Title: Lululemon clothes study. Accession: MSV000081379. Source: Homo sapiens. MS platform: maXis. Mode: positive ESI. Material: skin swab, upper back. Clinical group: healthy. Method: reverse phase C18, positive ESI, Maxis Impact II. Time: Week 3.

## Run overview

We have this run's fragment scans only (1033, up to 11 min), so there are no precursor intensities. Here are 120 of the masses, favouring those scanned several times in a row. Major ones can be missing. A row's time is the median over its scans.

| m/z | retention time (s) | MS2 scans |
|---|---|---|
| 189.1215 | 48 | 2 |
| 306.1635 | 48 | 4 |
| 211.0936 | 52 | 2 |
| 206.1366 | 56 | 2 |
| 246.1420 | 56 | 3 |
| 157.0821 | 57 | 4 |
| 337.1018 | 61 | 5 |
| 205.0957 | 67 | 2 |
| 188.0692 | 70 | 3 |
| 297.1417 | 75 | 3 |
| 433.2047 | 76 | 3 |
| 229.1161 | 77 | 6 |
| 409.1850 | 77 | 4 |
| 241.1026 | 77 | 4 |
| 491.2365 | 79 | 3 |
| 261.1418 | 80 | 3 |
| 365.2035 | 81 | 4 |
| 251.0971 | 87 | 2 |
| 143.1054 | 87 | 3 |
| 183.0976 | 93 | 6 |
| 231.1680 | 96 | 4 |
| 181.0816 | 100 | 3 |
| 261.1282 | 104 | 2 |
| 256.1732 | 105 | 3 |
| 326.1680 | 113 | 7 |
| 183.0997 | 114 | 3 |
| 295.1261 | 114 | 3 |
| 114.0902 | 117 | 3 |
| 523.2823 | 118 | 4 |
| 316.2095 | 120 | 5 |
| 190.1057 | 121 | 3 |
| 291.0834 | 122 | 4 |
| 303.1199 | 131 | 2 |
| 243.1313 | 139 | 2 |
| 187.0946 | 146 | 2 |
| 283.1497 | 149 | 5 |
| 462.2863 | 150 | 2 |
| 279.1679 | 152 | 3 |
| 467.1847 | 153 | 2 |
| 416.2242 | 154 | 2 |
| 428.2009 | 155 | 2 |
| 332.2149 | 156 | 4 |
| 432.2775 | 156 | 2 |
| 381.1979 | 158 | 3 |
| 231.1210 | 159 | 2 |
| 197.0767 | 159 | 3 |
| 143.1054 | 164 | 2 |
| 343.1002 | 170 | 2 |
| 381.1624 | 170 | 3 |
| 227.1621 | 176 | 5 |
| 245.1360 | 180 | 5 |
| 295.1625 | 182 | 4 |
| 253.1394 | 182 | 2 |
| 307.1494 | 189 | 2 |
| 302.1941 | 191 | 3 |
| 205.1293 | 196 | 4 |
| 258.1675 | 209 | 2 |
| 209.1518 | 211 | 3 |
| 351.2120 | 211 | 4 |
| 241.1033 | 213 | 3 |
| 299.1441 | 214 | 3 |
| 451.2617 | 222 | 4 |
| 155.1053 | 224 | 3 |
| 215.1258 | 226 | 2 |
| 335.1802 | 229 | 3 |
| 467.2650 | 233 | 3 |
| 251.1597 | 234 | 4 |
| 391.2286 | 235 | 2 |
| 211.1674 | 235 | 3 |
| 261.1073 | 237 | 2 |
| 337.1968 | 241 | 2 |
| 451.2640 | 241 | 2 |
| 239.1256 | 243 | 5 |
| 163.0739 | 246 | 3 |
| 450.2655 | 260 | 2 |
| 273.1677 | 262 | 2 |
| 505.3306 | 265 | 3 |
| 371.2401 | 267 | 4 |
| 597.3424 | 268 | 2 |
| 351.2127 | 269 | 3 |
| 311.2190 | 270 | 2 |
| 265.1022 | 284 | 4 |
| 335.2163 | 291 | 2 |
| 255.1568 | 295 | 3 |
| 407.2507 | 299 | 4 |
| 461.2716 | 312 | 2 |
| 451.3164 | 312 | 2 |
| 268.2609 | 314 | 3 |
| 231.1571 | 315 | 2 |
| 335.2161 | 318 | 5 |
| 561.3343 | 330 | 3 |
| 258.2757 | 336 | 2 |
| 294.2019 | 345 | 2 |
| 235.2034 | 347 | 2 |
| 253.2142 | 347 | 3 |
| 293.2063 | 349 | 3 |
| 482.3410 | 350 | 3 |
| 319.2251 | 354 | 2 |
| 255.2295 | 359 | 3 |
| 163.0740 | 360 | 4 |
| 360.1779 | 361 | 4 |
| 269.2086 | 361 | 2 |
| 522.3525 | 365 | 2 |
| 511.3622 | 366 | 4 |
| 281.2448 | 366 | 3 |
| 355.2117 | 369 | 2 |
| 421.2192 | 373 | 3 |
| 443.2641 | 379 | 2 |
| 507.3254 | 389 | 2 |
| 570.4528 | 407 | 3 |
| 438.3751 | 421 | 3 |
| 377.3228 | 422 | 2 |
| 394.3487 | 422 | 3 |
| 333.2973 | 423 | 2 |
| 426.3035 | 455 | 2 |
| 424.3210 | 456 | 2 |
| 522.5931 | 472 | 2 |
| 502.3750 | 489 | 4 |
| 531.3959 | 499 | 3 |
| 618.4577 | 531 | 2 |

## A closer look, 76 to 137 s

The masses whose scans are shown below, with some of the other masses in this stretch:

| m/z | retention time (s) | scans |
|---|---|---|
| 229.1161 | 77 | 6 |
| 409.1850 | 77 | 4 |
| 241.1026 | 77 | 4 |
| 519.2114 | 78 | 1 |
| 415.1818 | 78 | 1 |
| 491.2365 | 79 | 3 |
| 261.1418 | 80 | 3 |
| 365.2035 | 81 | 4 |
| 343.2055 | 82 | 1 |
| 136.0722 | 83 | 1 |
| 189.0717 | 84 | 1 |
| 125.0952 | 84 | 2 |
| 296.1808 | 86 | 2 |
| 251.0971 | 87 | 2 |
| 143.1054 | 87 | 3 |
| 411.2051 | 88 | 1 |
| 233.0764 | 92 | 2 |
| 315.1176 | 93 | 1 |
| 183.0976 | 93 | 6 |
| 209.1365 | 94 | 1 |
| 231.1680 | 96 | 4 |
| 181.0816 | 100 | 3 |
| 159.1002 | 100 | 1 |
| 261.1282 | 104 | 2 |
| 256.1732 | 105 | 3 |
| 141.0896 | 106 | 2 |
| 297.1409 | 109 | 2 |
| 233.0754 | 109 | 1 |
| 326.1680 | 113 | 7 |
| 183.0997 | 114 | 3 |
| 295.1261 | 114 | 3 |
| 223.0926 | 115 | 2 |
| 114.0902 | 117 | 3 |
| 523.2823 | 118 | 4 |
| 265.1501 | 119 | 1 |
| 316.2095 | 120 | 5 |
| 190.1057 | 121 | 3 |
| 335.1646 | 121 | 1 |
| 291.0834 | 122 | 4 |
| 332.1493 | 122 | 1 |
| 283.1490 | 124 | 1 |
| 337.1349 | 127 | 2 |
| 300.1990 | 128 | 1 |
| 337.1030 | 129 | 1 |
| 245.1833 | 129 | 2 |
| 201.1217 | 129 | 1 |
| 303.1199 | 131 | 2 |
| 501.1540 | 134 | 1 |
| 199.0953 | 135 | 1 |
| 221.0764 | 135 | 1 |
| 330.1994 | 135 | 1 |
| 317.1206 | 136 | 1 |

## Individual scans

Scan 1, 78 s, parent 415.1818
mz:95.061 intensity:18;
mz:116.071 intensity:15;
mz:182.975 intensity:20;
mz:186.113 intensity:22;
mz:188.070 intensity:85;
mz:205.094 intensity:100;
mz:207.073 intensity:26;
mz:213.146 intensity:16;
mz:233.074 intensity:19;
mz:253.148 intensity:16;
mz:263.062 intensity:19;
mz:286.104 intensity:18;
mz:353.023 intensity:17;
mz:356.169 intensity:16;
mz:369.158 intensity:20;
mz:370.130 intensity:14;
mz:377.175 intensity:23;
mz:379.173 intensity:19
Low-mass fragments fit 116.071 C5H10NO2+, 95.061 C5H7N2+.

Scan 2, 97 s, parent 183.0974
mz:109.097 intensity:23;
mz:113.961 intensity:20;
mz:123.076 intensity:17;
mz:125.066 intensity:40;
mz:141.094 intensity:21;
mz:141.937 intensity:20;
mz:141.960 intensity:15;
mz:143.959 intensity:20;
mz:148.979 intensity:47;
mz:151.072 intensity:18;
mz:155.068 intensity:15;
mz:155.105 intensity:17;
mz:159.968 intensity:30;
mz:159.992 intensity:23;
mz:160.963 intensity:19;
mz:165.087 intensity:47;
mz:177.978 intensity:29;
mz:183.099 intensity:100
Tentative composition C6H11N6O+. This scan alone may not settle the call.

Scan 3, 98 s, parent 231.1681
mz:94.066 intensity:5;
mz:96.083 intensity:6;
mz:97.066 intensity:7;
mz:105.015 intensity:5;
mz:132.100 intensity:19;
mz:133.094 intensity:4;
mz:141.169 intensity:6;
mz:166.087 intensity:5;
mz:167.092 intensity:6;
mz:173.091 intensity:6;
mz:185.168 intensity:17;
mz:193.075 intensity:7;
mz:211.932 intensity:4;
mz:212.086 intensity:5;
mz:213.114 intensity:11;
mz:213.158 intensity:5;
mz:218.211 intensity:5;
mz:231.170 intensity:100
Tentative composition C11H23N2O3+. This scan alone may not settle the call.

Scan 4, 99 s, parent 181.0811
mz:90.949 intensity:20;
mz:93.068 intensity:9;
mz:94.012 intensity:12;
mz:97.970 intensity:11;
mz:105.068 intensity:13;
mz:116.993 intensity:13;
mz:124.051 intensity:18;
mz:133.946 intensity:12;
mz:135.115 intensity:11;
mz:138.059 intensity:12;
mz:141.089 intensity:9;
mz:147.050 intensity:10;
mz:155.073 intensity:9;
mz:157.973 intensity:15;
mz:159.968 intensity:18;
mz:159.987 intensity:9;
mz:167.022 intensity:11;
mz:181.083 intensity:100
Tentative composition C8H14NaO3+. Another ion of the same compound would help confirm this.

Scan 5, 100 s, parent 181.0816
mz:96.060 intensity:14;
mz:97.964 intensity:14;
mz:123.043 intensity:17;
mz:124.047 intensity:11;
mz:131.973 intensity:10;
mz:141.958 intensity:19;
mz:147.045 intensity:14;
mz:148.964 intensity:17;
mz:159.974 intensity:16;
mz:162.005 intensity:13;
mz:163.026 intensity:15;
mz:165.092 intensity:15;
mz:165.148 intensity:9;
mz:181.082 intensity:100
Tentative composition C8H14NaO3+. Another ion of the same compound would help confirm this. Some main peaks are unassigned, so the spectrum may be mixed.

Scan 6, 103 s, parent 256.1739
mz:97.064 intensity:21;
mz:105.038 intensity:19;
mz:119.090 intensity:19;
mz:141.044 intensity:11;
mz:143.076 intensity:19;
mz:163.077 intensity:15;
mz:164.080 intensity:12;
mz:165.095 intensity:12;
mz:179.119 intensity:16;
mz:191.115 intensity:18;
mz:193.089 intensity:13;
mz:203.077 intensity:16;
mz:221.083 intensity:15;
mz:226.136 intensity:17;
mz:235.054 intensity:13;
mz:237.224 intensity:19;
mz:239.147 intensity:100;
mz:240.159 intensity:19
Formula candidates: C14H26NOS+ 0.48. Mass differences fit NH3 to 239.147.

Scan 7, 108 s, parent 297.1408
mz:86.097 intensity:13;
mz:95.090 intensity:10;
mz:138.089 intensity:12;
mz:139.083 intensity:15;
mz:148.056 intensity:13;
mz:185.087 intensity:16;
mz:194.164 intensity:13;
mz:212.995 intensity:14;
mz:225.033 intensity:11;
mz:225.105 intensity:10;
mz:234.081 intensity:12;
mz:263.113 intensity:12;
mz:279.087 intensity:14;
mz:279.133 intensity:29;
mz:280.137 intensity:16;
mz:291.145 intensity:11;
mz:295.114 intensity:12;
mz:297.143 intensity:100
Tentative composition C12H22N2NaO5+. This scan alone may not settle the call.

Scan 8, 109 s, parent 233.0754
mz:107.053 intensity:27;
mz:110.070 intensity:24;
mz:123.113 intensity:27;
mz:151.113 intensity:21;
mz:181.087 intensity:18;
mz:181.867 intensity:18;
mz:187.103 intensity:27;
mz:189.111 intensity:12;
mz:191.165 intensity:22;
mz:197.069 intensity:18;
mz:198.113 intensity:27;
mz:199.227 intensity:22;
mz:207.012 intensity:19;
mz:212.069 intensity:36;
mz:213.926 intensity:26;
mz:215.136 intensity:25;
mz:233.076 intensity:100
Tentative composition C11H14NaO4+. Another ion of the same compound would help confirm this. Some main peaks are unassigned, so the spectrum may be mixed.

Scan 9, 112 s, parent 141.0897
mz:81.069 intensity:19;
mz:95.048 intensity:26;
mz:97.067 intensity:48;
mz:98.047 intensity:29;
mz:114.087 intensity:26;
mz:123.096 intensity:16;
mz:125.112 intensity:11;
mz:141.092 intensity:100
Composition C8H13O2+; not identified further. This scan alone may not settle the call.

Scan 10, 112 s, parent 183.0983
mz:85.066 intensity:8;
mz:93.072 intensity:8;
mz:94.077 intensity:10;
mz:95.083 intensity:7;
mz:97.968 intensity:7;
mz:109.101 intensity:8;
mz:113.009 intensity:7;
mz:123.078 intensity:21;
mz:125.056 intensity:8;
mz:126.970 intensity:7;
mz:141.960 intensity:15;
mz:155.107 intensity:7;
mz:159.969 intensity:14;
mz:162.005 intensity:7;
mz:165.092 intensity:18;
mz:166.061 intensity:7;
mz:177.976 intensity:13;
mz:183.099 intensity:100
Tentative composition C6H11N6O+. This scan alone may not settle the call.

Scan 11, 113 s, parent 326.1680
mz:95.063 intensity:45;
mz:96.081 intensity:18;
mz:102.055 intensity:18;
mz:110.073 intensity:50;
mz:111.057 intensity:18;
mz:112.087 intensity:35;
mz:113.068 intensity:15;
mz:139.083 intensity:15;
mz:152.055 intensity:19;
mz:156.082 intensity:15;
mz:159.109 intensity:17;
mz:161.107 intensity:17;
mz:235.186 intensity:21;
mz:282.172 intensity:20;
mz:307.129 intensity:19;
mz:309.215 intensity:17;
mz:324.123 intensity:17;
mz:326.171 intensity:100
Low-mass fragments fit 111.057 C5H7N2O+, 102.055 C4H8NO2+, 96.081 C6H10N+.

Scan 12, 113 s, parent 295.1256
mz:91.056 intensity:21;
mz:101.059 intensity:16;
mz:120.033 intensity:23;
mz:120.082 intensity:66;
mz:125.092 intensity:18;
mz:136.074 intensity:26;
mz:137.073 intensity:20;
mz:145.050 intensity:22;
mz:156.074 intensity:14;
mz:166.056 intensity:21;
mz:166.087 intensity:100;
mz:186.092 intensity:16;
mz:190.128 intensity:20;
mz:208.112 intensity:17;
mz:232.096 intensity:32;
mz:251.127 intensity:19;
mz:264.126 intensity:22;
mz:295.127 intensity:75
Tentatively Glutamylphenylalanine, NC(CCC(=O)NC(Cc1ccccc1)C(=O)O)C(=O)O (C14H18N2O5, [M+H]+). This scan alone may not settle the call.
Ranked candidates for C14H18N2O5 [M+H]+:
Glutamylphenylalanine, NC(CCC(=O)NC(Cc1ccccc1)C(=O)O)C(=O)O 58%
CC(=O)NC(CO)C(=O)NC(Cc1ccccc1)C(=O)O 6%
not listed 36%
Peak assignments:
295.127: precursor
232.096: C13H14NO3+ (loss of CH5NO2)
186.092: C12H12NO+
166.087: C9H12NO2+
145.050: C6H9O4+
136.074: C8H10NO+
120.082: C8H10N+
101.059: C5H9O2+
91.056: C7H7+

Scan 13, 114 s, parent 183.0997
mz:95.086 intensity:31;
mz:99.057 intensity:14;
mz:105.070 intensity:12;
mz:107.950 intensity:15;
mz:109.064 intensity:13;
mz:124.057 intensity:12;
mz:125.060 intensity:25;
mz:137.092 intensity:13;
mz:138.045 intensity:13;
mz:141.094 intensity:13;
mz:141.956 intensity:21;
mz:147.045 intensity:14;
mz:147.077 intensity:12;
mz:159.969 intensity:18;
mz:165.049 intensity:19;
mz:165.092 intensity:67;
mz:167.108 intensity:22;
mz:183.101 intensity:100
Not annotated.

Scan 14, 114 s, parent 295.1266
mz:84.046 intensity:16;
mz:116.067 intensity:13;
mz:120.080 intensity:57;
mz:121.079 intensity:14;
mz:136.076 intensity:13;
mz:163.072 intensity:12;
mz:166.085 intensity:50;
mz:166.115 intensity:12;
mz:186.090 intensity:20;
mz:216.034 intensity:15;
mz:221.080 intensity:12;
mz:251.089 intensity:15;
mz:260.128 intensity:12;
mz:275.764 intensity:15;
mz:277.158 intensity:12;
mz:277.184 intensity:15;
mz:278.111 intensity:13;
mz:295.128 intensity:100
Tentatively Glutamylphenylalanine, NC(CCC(=O)NC(Cc1ccccc1)C(=O)O)C(=O)O (C14H18N2O5, [M+H]+). Class: Carboxylic acids and derivatives.
Ranked candidates for C14H18N2O5 [M+H]+:
Glutamylphenylalanine, NC(CCC(=O)NC(Cc1ccccc1)C(=O)O)C(=O)O 61%
not listed 39%
Peak assignments:
295.128: precursor
251.089: C13H15O5+ (loss of CH4N2)
221.080: C12H13O4+ (loss of C2H6N2O)
186.090: C12H12NO+
166.085: C9H12NO2+
163.072: C5H11N2O4+
136.076: C8H10NO+
120.080: C8H10N+
84.046: C4H6NO+

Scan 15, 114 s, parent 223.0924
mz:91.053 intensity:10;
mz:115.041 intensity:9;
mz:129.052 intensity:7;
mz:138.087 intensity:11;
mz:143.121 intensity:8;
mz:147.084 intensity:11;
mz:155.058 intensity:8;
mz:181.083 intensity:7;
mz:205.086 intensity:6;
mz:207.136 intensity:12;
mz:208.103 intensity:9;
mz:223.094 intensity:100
Tentative composition C10H16NaO4+. This scan alone may not settle the call.

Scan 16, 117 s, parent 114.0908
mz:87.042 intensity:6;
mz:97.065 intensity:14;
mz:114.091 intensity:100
Tentative composition C6H12NO+.
Peak assignments:
114.091: precursor
97.065: C6H9O+ (loss of NH3)

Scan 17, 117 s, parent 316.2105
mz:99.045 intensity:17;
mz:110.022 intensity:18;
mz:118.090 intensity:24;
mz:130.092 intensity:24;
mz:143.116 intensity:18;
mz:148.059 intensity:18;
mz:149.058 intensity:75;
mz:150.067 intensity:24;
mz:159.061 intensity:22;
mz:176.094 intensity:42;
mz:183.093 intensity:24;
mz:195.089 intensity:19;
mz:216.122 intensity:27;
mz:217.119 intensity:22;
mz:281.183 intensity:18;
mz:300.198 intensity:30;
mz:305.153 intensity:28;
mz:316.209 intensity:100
Tentative composition C16H30NO5+. Some main peaks are unassigned, so the spectrum may be mixed.

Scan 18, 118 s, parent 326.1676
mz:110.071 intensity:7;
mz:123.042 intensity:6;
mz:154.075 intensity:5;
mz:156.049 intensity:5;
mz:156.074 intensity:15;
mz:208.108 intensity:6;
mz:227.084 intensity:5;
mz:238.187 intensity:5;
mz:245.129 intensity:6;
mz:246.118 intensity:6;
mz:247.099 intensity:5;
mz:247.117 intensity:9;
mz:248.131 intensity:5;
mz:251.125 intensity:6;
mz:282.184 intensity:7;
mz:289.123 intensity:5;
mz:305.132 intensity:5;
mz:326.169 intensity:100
Tentative composition C15H24N3O5+. This scan alone may not settle the call.
Peak assignments:
326.169: precursor
282.184: C14H24N3O3+ (loss of CO2)
251.125: C14H19O4+ (loss of CH5N3O)
248.131: C14H18NO3+ (loss of CH6N2O2)
247.099: C14H15O4+
245.129: C14H17N2O2+
227.084: C13H11N2O2+
208.108: C10H14N3O2+
110.071: C5H8N3+

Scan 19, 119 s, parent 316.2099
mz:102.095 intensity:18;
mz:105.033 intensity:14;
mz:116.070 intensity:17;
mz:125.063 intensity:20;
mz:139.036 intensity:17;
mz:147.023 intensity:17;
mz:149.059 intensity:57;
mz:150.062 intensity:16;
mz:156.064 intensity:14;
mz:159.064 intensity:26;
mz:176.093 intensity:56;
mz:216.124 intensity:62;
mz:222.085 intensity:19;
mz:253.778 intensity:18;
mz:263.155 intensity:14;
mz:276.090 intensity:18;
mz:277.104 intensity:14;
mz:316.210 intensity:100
Tentative composition C16H30NO5+.

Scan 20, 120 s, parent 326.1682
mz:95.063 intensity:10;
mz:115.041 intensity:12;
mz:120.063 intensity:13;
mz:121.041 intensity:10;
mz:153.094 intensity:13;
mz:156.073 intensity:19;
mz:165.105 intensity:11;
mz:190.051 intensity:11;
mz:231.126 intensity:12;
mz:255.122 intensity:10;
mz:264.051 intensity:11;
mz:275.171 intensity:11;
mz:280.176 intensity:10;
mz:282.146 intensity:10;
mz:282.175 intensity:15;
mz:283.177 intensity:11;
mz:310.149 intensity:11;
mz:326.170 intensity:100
Tentative composition C15H24N3O5+. This scan alone may not settle the call.

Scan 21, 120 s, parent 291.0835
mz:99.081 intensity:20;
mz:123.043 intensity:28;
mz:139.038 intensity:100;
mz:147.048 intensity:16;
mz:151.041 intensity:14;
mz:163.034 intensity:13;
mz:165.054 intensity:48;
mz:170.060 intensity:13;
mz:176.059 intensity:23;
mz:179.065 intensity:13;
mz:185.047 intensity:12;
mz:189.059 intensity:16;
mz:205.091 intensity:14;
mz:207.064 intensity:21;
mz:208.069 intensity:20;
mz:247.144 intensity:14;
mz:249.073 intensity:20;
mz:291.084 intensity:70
Tentative composition C15H15O6+. Class: Flavonoids.
Ranked candidates for C15H14O6 [M+H]+:
epicatechin, Oc1cc(O)c2c(c1)OC(c1ccc(O)c(O)c1)C(O)C2 25%
3`,4,4`,5,7-Pentahydroxyflavan, Oc1cc(O)c2c(c1)OC(c1ccc(O)c(O)c1)CC2O 4%
not listed 71%
Peak assignments:
291.084: precursor
249.073: C13H13O5+ (loss of C2H2O)
207.064: C11H11O4+ (loss of C4H4O2)
185.047: C8H9O5+
165.054: C9H9O3+
151.041: C8H7O3+
139.038: C7H7O3+
123.043: C7H7O2+

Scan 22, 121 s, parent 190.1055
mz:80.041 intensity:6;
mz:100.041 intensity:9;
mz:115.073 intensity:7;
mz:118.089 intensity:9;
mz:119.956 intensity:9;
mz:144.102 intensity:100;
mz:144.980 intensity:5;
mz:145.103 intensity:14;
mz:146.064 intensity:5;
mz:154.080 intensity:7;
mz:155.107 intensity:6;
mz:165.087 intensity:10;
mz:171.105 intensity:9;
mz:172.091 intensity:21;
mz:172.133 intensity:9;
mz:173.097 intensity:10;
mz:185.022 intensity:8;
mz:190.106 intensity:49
Composition C8H16NO4+; not identified further. Class: Carboxylic acids and derivatives. This scan alone may not settle the call.
Peak assignments:
190.106: precursor
144.102: C7H14NO2+ (loss of CH2O2)
100.041: C4H6NO2+ (loss of C4H10O2)

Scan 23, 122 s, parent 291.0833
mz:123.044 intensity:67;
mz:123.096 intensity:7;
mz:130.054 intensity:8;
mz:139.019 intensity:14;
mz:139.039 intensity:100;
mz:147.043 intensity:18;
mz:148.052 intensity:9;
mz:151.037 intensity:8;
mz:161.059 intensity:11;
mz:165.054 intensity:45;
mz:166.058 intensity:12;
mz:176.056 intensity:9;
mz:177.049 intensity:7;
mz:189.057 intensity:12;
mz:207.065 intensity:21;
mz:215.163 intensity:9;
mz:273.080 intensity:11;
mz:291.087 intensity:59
Likely epicatechin, Oc1cc(O)c2c(c1)OC(c1ccc(O)c(O)c1)C(O)C2 (C15H14O6, [M+H]+). Class: Flavonoids.
Ranked candidates for C15H14O6 [M+H]+:
epicatechin, Oc1cc(O)c2c(c1)OC(c1ccc(O)c(O)c1)C(O)C2 79%
not listed 21%
Peak assignments:
291.087: precursor
207.065: C11H11O4+ (loss of C4H4O2)
165.054: C9H9O3+
161.059: C10H9O2+
151.037: C8H7O3+
147.043: C9H7O2+
139.039: C7H7O3+
123.044: C7H7O2+

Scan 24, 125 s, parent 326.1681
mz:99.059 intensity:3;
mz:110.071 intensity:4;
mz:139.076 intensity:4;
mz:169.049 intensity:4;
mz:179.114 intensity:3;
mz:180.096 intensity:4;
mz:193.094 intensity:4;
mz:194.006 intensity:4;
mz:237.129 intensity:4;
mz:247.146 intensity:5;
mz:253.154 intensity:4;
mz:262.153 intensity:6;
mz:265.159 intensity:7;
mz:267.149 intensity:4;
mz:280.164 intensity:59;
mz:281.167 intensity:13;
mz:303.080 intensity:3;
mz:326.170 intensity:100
Tentative composition C15H24N3O5+. This scan alone may not settle the call.
Ranked candidates for C15H23N3O5 [M+H]+:
O=C(O)CCCCCCCC(=O)NC(Cc1cnc[nH]1)C(=O)O (in silico) 13%
not listed 87%
Peak assignments:
326.170: precursor
280.164: C14H22N3O3+ (loss of CH2O2)
262.153: C14H20N3O2+ (loss of CH2O2 + H2O)
253.154: C13H21N2O3+ (loss of C2H3NO2)
247.146: C14H19N2O2+ (loss of CH5NO3)
169.049: C8H9O4+
139.076: C8H11O2+
110.071: C5H8N3+

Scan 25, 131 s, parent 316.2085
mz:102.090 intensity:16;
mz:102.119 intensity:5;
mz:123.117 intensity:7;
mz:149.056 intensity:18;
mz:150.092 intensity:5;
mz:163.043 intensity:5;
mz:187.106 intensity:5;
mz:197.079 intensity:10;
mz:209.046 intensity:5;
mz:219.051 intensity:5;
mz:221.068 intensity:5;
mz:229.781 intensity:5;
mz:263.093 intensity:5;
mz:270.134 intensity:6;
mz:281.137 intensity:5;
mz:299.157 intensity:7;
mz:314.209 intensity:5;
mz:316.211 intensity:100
No annotation.

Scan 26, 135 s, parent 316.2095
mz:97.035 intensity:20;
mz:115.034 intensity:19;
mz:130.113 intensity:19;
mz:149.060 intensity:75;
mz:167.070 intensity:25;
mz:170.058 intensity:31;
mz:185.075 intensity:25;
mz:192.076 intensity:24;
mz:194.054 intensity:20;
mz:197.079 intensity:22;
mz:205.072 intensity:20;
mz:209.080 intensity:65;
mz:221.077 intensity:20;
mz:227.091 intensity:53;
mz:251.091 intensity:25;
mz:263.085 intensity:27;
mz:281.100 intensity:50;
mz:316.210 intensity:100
Tentative composition C16H30NO5+. This scan alone may not settle the call. Some main peaks are unassigned, so the spectrum may be mixed.

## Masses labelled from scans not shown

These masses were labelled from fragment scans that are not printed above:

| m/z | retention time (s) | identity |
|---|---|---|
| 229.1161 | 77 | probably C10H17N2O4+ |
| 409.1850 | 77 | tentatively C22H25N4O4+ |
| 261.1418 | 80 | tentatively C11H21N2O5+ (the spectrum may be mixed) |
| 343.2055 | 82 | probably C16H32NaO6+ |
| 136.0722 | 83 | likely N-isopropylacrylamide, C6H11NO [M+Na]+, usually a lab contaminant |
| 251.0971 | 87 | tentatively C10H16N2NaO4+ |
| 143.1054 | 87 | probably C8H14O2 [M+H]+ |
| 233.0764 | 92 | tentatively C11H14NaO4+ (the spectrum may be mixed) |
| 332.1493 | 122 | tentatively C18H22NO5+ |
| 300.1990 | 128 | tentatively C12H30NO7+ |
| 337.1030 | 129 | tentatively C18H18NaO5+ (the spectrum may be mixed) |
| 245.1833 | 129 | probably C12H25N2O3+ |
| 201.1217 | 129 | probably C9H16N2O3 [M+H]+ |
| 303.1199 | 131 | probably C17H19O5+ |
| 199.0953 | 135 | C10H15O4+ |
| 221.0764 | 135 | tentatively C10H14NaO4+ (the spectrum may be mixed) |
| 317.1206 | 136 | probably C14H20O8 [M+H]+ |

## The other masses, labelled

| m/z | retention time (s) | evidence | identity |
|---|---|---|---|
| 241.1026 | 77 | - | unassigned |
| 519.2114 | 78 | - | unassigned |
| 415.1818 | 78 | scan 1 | unassigned |
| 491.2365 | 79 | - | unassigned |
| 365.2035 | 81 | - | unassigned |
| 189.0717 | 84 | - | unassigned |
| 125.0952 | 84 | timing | probably [M+H-H2O]+ of the molecule that gives 143.1054 (C8H14O2) |
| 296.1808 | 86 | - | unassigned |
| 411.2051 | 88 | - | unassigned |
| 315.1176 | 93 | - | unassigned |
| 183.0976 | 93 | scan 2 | tentatively C6H11N6O+ |
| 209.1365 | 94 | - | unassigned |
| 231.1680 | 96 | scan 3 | tentatively C11H23N2O3+ |
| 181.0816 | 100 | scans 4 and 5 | tentatively C8H14NaO3+ |
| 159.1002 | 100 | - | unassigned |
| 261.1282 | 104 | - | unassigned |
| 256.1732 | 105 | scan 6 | unassigned |
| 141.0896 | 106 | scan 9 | probably C8H13O2+ |
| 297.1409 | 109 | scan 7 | tentatively C12H22N2NaO5+ |
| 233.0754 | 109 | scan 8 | tentatively C11H14NaO4+ (the spectrum may be mixed) |
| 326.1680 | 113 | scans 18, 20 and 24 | tentatively C15H24N3O5+ |
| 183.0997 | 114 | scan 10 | tentatively C6H11N6O+ |
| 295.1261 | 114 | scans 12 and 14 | tentatively Glutamylphenylalanine, C14H18N2O5 [M+H]+ |
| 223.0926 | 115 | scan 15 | tentatively C10H16NaO4+ |
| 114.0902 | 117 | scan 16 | tentatively C6H12NO+ |
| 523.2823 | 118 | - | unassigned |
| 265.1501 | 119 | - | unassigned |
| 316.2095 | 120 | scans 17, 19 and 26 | tentatively C16H30NO5+ (the spectrum may be mixed) |
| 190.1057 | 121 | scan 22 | probably C8H16NO4+ |
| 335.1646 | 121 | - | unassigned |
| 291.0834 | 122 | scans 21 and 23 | likely epicatechin, C15H14O6 [M+H]+ |
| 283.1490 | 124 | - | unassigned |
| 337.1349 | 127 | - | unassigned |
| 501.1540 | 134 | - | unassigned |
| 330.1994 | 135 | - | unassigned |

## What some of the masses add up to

- At 87 s, 2 masses probably come from one molecule, C8H14O2: 143.1054 [M+H]+ and 125.0952 [M+H-H2O]+.